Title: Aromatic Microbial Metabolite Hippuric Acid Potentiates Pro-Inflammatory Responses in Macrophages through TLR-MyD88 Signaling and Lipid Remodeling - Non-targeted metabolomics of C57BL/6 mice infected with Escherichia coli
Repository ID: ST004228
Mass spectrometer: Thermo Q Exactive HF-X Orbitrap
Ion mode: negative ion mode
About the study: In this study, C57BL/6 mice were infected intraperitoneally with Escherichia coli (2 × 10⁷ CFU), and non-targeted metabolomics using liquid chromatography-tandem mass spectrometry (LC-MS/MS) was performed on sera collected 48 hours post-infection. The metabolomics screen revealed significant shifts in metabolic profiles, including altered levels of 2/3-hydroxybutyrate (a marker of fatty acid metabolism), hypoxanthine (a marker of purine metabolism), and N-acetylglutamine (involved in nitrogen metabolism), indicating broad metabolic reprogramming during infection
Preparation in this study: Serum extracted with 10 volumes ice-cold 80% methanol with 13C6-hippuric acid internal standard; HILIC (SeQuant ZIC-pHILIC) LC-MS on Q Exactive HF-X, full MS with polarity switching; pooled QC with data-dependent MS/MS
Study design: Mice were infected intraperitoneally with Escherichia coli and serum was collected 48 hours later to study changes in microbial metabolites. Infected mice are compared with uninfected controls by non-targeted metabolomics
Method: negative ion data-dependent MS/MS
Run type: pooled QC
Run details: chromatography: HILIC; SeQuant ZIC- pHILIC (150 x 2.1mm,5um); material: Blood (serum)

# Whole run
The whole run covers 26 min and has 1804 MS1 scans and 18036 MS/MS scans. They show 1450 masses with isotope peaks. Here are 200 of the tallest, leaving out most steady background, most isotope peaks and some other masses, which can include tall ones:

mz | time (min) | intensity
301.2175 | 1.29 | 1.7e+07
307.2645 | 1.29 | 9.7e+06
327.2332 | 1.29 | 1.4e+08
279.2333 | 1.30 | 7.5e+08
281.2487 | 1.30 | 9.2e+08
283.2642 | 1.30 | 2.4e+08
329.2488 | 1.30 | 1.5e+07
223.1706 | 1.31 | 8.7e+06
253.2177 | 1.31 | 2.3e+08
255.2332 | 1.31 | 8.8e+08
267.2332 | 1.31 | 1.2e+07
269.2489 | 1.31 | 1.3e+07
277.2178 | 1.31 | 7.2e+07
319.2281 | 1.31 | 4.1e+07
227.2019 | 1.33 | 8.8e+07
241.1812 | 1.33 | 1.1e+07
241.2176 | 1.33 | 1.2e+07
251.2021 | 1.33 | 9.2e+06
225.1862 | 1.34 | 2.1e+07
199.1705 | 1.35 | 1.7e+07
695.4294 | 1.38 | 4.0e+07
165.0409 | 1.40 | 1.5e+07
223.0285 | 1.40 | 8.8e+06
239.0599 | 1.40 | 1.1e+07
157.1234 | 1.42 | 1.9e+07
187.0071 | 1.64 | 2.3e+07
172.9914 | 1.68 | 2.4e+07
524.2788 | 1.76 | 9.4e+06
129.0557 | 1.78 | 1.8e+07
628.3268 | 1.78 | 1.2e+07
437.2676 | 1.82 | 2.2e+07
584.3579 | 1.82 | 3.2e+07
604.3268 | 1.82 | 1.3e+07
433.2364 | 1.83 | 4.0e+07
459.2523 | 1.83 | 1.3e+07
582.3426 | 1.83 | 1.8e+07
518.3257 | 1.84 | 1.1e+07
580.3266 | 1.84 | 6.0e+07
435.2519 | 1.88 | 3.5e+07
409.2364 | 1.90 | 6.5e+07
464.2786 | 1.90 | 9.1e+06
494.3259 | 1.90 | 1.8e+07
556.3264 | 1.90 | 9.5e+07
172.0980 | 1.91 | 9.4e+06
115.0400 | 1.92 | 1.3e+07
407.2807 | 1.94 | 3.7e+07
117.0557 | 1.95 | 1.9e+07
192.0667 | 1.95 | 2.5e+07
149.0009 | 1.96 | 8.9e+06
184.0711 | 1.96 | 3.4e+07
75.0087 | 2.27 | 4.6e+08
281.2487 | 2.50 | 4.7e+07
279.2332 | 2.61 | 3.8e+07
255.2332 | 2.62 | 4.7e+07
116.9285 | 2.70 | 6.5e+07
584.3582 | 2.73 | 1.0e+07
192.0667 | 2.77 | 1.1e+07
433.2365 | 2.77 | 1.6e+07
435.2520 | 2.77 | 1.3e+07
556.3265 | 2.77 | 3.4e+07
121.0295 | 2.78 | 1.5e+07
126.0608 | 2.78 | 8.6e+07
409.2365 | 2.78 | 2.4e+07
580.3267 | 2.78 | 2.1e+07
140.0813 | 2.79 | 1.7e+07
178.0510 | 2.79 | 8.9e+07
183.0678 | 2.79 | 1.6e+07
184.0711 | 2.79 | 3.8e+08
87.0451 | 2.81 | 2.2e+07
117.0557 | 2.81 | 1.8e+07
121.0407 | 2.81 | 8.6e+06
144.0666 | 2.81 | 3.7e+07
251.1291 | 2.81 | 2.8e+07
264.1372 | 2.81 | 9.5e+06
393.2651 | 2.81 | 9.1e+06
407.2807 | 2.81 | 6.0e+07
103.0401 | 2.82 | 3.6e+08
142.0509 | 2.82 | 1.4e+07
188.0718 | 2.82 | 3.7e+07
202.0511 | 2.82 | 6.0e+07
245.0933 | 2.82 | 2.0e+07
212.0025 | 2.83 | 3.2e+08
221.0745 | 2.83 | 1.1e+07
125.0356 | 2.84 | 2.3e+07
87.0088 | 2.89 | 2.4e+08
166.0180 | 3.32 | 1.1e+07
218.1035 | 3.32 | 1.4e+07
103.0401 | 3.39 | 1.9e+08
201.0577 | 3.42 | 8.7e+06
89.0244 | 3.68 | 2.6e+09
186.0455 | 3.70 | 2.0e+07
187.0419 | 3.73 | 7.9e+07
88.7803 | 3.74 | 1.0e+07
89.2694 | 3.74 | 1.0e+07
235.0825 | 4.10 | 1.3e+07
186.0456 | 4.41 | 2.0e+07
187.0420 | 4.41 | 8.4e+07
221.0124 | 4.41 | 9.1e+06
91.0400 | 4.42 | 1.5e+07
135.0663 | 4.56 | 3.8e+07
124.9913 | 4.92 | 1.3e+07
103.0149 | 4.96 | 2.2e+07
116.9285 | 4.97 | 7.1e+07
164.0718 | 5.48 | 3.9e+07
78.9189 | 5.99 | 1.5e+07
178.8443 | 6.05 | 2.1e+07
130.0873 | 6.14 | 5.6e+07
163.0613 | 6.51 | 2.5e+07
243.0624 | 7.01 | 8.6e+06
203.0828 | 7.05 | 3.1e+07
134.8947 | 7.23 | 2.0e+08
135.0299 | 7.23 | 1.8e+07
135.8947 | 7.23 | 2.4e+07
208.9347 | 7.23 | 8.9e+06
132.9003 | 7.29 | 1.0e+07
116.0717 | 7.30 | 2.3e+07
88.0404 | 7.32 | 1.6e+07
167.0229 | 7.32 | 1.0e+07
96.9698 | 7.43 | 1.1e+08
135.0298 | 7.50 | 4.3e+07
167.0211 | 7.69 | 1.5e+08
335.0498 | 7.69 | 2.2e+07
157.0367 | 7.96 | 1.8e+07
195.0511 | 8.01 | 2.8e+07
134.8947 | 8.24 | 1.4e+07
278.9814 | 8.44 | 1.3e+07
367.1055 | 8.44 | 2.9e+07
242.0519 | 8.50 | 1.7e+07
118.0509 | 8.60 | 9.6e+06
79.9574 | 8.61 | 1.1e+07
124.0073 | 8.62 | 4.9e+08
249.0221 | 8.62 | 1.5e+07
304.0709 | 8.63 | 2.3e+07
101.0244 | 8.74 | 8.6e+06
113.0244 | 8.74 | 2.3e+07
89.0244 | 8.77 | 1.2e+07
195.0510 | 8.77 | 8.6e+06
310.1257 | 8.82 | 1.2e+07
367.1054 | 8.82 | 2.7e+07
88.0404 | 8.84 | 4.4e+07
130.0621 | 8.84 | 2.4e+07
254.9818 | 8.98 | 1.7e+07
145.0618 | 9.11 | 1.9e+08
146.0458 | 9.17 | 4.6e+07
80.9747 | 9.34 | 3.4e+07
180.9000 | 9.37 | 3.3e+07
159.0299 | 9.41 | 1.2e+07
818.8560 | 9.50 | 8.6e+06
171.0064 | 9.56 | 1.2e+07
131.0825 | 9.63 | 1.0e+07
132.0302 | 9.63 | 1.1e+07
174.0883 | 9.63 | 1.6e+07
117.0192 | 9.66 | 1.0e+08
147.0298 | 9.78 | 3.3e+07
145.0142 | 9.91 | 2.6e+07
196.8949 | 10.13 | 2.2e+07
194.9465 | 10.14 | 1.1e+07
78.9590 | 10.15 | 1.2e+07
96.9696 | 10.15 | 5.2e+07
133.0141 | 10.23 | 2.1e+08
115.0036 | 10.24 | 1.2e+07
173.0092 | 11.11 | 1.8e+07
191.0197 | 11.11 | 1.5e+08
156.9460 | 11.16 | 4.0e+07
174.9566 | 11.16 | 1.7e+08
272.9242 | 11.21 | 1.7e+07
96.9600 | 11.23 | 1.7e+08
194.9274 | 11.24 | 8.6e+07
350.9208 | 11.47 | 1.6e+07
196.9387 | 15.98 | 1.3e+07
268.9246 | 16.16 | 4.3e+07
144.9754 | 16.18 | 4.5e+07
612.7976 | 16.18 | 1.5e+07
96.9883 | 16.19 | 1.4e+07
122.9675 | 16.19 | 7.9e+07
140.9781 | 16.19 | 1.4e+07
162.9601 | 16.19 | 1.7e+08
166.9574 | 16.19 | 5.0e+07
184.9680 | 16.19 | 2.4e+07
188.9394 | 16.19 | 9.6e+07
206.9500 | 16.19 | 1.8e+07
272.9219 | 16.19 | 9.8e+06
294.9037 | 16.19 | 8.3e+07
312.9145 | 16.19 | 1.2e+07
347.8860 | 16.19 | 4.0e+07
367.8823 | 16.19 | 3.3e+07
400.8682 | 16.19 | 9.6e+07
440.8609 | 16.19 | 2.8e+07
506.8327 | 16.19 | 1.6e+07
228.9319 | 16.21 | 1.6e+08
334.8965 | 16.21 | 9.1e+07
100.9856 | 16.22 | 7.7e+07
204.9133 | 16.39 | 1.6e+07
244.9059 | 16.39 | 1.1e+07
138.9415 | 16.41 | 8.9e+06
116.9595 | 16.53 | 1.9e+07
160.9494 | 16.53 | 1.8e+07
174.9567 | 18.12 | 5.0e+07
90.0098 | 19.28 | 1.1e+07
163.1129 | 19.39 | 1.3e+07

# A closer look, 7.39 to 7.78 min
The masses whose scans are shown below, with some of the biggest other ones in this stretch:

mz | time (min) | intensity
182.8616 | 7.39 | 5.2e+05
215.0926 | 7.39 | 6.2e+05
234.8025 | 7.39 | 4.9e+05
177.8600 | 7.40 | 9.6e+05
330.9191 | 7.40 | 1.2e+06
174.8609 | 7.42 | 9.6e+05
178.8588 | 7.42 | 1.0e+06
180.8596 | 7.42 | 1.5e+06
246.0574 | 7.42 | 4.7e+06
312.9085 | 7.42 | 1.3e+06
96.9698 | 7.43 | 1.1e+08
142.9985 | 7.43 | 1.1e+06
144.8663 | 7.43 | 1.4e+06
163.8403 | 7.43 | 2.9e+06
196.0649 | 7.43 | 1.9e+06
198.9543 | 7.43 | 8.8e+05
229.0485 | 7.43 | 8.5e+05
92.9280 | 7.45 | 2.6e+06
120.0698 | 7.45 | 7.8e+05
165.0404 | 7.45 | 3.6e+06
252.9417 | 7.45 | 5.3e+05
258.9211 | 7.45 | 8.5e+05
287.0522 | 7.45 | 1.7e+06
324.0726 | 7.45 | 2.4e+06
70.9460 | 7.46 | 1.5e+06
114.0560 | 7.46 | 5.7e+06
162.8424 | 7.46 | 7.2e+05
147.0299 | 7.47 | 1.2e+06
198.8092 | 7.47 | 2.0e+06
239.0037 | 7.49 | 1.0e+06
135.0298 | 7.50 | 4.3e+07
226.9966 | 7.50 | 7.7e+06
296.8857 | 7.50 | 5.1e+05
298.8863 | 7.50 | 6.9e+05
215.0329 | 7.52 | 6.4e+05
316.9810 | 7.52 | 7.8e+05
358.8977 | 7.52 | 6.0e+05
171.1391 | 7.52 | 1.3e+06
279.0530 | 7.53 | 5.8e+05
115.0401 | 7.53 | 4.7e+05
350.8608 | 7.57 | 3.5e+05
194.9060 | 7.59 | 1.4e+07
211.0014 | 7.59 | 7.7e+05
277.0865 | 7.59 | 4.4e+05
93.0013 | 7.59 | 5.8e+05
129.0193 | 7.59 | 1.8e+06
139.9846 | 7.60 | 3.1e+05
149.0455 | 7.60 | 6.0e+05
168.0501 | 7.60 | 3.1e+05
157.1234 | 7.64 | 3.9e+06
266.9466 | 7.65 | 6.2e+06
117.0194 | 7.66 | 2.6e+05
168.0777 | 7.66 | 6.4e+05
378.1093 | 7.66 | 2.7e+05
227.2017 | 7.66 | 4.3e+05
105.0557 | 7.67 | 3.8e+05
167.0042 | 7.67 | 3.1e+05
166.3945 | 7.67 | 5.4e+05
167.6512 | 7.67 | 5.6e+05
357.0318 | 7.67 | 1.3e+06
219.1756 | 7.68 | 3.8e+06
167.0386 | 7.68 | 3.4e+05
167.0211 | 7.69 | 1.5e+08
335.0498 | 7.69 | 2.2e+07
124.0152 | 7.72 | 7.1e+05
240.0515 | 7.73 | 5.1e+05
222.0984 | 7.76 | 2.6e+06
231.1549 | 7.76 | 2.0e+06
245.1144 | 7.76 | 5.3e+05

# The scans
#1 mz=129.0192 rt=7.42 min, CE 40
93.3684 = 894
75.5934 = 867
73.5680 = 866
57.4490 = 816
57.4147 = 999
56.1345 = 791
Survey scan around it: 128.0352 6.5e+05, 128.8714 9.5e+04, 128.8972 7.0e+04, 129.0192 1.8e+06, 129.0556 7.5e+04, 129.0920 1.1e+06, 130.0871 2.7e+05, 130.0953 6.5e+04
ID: Tentative composition C5H5O4-. Another ion of the same compound would help confirm this.

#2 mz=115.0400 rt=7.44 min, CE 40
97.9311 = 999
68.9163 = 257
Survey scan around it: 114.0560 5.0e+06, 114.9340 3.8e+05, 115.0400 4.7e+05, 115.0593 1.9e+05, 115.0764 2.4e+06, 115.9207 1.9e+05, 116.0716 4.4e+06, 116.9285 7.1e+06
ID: Composition C5H7O3-; not identified further. This scan alone may not settle the call. The spectrum may be mixed.

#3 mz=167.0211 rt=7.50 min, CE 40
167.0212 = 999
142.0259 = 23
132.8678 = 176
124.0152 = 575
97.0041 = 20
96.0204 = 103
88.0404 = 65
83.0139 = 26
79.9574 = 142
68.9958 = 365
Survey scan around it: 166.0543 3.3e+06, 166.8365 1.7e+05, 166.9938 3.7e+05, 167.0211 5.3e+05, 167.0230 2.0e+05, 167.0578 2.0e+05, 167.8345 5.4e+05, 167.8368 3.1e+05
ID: [M-H]- of C5H4N4O3; a weak lead is Uric acid, O=c1[nH]c(=O)c2[nH]c(O)nc2[nH]1 or something close to it. The spectrum may be mixed.

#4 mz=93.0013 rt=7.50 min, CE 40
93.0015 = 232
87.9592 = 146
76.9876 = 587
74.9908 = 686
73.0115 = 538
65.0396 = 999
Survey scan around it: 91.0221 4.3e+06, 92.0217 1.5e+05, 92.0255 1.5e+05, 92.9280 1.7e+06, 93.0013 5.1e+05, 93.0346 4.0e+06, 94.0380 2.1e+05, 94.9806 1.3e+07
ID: Mass differences fit H2O to 74.9908. The spectrum may be mixed.

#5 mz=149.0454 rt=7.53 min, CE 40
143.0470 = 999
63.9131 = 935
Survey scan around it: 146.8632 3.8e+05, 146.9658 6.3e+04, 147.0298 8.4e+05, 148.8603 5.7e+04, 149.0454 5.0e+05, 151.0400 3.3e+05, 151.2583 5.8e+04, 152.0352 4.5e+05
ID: Tentative composition C5H9O5-. Another ion of the same compound would help confirm this.

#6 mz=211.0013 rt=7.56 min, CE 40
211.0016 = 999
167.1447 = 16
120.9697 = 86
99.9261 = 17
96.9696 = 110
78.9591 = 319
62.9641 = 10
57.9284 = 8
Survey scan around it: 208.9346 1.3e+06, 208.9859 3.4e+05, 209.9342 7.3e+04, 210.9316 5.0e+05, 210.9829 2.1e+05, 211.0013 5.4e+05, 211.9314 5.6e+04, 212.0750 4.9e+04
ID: Ion C5H8O7P-, likely [M-H]- of C5H9O7P; structure open.
Ranked candidates for C5H9O7P [M-H]-: 0.23 O=P1(O)OC2OCC(O)C(O)C2O1; 0.16 O=P1(O)OC2OC(CO)C(O)C2O1; 0.61 not listed
Peaks: 78.9591: O3P- loss of C5H8O4; 96.9696: H2O4P- loss of C5H6O3; 120.9697: C2H2O4P- loss of C3H6O3; 211.0016: precursor

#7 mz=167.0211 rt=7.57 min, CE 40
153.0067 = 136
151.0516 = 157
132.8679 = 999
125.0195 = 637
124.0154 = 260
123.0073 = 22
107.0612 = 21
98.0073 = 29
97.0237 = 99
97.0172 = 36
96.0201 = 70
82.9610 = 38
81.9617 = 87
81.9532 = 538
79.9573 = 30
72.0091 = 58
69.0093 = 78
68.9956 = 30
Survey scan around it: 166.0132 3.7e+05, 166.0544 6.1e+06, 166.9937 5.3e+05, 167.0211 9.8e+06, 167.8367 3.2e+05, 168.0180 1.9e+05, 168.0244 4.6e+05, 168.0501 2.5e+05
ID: Ion C5H3N4O3-, likely [M-H]- of C5H4N4O3; structure open. Much of the strong signal is not assigned to this ion.

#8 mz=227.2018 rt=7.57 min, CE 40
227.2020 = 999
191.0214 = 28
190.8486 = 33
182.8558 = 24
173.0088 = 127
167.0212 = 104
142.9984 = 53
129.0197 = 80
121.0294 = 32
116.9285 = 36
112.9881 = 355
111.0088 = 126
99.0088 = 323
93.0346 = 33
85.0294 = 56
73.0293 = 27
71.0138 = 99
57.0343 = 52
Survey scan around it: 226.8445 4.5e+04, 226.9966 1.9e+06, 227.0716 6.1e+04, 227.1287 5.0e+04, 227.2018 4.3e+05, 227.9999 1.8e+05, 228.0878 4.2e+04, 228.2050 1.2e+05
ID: Ion C14H27O2-, likely [M-H]- of C14H28O2; structure open. Much of the strong signal is not assigned to this ion. The spectrum may be mixed.

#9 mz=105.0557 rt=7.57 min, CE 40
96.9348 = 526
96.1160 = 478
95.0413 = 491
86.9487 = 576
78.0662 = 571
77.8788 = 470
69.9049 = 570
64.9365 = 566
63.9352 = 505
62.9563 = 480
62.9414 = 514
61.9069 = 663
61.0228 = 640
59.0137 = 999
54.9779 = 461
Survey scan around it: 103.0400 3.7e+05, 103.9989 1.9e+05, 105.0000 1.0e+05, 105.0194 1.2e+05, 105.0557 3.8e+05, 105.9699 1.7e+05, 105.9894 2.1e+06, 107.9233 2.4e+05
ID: Ion C4H9O3-, likely [M-H]- of C4H10O3; structure open. Much of the strong signal is not assigned to this ion.

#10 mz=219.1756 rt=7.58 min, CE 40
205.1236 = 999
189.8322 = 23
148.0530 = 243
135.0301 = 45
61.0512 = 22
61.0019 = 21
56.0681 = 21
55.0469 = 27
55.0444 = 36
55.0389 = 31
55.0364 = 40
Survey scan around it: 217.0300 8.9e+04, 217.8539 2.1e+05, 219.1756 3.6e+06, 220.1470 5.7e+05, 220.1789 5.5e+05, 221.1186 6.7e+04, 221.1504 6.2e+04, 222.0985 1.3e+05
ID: Tentative composition C15H23O-. Much of the strong signal is not assigned to this ion.

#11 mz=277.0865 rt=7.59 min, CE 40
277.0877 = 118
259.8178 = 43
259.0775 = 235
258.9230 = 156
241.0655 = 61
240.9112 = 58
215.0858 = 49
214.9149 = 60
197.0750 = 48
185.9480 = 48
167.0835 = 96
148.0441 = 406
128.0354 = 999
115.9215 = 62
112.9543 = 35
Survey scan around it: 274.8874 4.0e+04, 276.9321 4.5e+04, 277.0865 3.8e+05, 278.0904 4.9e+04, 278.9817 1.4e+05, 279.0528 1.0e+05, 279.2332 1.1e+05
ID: C10H18N2O5S, seen as [M-H]-. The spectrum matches gamma-Glutamylmethionine, CSCCC(NC(=O)CCC(N)C(=O)O)C(=O)O (MSI level 2). Compound class: Organic acids and derivatives / Carboxylic acids and derivatives.
Peaks: 128.0354: C5H6NO3- from *C(=O)CCC(N)C(=O)O; 148.0441: C5H10NO2S- from *NC(CCSC)C(=O)O; 167.0835: C8H11N2O2- loss of C2H6O3S; 197.0750: C9H13N2OS- loss of CH4O4; 215.0858: C9H15N2O2S- loss of CH2O3; 241.0655: C10H13N2O3S- loss of 2 H2O; 277.0877: precursor

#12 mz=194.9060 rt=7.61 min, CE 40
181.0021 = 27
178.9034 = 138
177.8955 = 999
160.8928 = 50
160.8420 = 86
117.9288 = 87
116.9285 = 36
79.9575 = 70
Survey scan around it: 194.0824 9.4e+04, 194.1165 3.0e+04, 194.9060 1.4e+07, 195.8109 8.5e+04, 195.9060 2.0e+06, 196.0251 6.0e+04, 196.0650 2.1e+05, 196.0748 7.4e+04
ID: Likely inorganic or metal-containing ion.

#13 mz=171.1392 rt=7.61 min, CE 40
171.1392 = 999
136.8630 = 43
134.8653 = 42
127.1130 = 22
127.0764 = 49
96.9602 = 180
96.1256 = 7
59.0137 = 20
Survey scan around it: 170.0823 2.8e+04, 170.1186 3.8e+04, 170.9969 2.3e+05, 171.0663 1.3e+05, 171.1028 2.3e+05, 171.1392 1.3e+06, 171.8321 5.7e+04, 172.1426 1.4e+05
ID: Ion C10H19O2-, likely [M-H]- of C10H20O2; structure open.

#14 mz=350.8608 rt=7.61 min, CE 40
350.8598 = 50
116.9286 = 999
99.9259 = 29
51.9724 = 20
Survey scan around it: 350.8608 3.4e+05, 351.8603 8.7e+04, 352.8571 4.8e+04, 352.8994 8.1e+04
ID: Likely inorganic or metal-containing ion. This scan alone may not settle the call.

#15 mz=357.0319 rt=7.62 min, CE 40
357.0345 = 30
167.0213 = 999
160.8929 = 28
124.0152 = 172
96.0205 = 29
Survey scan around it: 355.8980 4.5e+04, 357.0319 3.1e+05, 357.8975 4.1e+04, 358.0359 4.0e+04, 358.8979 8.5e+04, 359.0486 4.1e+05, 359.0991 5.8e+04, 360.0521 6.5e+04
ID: Comes out with scan 3, and together they fit one molecule, C5H4N4O3, as [M-H]- there and [2M+Na-2H]- here. The ion is then C10H6N8NaO6-.
Peaks: 124.0152: C4H2N3O2-; 167.0213: C5H3N4O3- loss of C5H3N4NaO3; 357.0345: precursor

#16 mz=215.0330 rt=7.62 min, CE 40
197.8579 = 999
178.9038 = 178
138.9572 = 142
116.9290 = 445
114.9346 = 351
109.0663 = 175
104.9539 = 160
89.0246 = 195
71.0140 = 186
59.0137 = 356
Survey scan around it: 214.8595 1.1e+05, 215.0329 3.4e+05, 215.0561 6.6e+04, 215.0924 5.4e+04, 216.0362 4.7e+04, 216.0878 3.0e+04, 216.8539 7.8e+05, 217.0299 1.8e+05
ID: Likely inorganic or metal-containing ion.

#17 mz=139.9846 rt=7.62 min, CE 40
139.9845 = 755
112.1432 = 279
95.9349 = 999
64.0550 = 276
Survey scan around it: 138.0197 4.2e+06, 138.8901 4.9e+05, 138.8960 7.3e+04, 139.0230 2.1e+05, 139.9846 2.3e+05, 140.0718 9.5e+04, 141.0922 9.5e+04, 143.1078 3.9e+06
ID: Ion C2H6NO2S2-, likely [M-H]- of C2H7NO2S2; structure open.
Ranked candidates for C2H7NO2S2 [M-H]-: 0.44 Thiotaurine, NCCS(=O)(O)=S; 0.12 [hydroxysulfonothioyl(methyl)amino]methane, CN(C)S(=O)(O)=S; 0.04 1-hydroxysulfonothioylethanamine, CC(N)S(=O)(O)=S; 0.40 not listed

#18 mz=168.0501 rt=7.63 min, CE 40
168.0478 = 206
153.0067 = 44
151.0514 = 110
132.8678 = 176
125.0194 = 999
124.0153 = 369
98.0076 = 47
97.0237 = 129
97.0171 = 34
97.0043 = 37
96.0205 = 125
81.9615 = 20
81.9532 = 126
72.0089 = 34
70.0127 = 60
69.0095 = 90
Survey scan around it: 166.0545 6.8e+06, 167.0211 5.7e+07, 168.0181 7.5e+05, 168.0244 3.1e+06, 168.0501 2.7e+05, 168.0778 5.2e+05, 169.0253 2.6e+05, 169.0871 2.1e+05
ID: No confident match or formula. The spectrum may be mixed.

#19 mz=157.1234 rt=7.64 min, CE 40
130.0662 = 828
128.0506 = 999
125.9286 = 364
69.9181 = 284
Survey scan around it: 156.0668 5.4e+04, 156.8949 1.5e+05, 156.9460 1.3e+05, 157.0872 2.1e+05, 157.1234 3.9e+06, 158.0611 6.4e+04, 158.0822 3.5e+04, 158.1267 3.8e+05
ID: Composition C9H17O2-; not identified further. Much of the strong signal is not assigned to this ion.

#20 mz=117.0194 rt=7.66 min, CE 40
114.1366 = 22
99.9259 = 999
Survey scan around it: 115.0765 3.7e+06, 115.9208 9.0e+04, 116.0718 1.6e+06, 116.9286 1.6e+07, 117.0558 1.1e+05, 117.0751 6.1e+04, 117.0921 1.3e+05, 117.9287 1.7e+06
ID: Tentative composition C4H5O4-. Another ion of the same compound would help confirm this. The spectrum may be mixed.

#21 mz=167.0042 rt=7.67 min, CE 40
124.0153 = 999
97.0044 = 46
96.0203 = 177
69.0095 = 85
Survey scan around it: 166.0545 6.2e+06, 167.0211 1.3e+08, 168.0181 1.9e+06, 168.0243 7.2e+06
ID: Unassigned. The spectrum may be mixed.

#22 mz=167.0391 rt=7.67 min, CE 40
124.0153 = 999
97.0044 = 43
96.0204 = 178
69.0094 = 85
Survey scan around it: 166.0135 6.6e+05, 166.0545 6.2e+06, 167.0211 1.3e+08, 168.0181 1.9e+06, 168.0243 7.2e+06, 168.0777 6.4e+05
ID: Unknown. The spectrum may be mixed.

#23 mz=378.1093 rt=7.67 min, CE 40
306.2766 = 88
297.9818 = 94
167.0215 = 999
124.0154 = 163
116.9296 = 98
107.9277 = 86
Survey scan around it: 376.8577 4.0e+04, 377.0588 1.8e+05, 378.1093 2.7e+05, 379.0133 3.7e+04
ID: Tentative formulas, best first: C18H18F2N3O2S-, score 0.32.

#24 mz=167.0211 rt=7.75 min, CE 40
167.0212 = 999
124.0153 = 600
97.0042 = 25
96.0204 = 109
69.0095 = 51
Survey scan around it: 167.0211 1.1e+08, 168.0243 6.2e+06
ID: Composition C5H3N4O3-; not identified further. Class: Imidazopyrimidines.
Peaks: 69.0095: C2HN2O- loss of C3H2N2O2; 96.0204: C3H2N3O- loss of C2HNO2; 97.0042: C3HN2O2- loss of C2H2N2O; 124.0153: C4H2N3O2- loss of HNCO; 167.0212: precursor

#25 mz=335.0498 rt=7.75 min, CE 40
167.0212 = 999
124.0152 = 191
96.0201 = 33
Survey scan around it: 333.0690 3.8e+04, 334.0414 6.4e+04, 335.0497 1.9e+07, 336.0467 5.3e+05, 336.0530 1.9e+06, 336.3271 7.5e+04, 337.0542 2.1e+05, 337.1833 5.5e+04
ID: This mass peaks at the same time as that of scan 3, and together they fit one molecule, C5H4N4O3, as [M-H]- there and [2M-H]- here. The ion is then C10H7N8O6-.
Peaks: 124.0152: C4H2N3O2-; 167.0212: C5H3N4O3- loss of C5H4N4O3

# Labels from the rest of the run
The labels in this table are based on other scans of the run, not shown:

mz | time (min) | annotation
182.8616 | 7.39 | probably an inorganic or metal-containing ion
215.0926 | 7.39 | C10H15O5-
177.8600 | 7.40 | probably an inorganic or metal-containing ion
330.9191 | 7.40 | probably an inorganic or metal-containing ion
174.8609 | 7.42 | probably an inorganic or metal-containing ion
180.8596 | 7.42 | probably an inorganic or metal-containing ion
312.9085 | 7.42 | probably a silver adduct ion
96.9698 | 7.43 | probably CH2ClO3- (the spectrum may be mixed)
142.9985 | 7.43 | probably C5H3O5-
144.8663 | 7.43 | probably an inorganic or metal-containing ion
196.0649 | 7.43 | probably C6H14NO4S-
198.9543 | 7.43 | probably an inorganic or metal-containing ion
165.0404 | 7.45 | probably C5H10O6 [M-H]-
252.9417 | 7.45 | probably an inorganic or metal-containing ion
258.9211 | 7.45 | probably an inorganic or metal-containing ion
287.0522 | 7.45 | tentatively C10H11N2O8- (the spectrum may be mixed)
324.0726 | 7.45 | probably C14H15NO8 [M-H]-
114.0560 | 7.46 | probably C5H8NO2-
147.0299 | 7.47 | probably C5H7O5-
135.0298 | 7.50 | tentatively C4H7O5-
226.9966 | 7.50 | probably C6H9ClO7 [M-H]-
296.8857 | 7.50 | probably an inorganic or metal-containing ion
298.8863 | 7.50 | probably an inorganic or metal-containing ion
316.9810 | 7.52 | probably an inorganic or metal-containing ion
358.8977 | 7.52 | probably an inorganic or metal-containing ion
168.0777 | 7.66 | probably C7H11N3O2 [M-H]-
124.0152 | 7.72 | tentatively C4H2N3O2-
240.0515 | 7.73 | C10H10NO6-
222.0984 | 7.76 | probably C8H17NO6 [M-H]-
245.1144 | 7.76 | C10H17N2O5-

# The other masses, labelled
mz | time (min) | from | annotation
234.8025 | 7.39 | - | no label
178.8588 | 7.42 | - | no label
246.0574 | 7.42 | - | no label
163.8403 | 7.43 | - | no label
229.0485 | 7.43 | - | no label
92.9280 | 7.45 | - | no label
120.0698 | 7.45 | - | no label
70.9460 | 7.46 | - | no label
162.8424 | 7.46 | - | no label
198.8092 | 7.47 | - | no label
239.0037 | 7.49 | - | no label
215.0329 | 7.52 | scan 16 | probably an inorganic or metal-containing ion
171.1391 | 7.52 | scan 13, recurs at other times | probably C10H20O2 [M-H]- (perhaps background, or a peak's tail)
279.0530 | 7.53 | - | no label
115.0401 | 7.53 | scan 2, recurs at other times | probably C5H7O3- (the spectrum may be mixed) (perhaps background, or a peak's tail)
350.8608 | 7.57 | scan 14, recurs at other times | probably an inorganic or metal-containing ion (perhaps background, or a peak's tail)
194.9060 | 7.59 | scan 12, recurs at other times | probably an inorganic or metal-containing ion (perhaps background, or a peak's tail)
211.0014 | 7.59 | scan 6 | probably C5H9O7P [M-H]-
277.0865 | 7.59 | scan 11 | putatively gamma-Glutamylmethionine, C10H18N2O5S [M-H]-
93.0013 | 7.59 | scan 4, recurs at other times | no label (perhaps background, or a peak's tail)
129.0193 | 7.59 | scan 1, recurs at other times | tentatively C5H5O4- (perhaps background, or a peak's tail)
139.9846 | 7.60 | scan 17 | probably C2H7NO2S2 [M-H]-
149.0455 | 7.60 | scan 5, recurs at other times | tentatively C5H9O5- (perhaps background, or a peak's tail)
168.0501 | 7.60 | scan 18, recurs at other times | no label (perhaps background, or a peak's tail)
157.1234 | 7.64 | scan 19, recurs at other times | probably C9H17O2- (the spectrum may be mixed) (perhaps background, or a peak's tail)
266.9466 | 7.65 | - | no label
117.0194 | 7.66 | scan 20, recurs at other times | tentatively C4H5O4- (the spectrum may be mixed) (perhaps background, or a peak's tail)
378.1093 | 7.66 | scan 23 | no label
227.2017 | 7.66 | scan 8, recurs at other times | probably C14H28O2 [M-H]- (the spectrum may be mixed) (perhaps background, or a peak's tail)
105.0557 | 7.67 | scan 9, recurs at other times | probably C4H10O3 [M-H]- (the spectrum may be mixed) (perhaps background, or a peak's tail)
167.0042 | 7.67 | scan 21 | no label
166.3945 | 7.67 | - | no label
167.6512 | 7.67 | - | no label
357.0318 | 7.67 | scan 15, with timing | probably [2M+Na-2H]- of the molecule that gives 167.0211 (tentatively Uric acid or an isomer)
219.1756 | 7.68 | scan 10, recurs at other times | tentatively C15H23O- (the spectrum may be mixed) (perhaps background, or a peak's tail)
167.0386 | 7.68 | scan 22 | no label
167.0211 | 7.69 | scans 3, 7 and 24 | tentatively Uric acid or an isomer, C5H4N4O3 [M-H]- (the spectrum may be mixed)
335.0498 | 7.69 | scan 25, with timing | probably [2M-H]- of the molecule that gives 167.0211 (tentatively Uric acid or an isomer)
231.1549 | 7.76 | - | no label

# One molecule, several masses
- At 7.69 min, 3 masses probably come from one molecule, tentatively Uric acid or an isomer (C5H4N4O3): 167.0211 [M-H]-, 335.0498 [2M-H]- and 357.0318 [2M+Na-2H]-.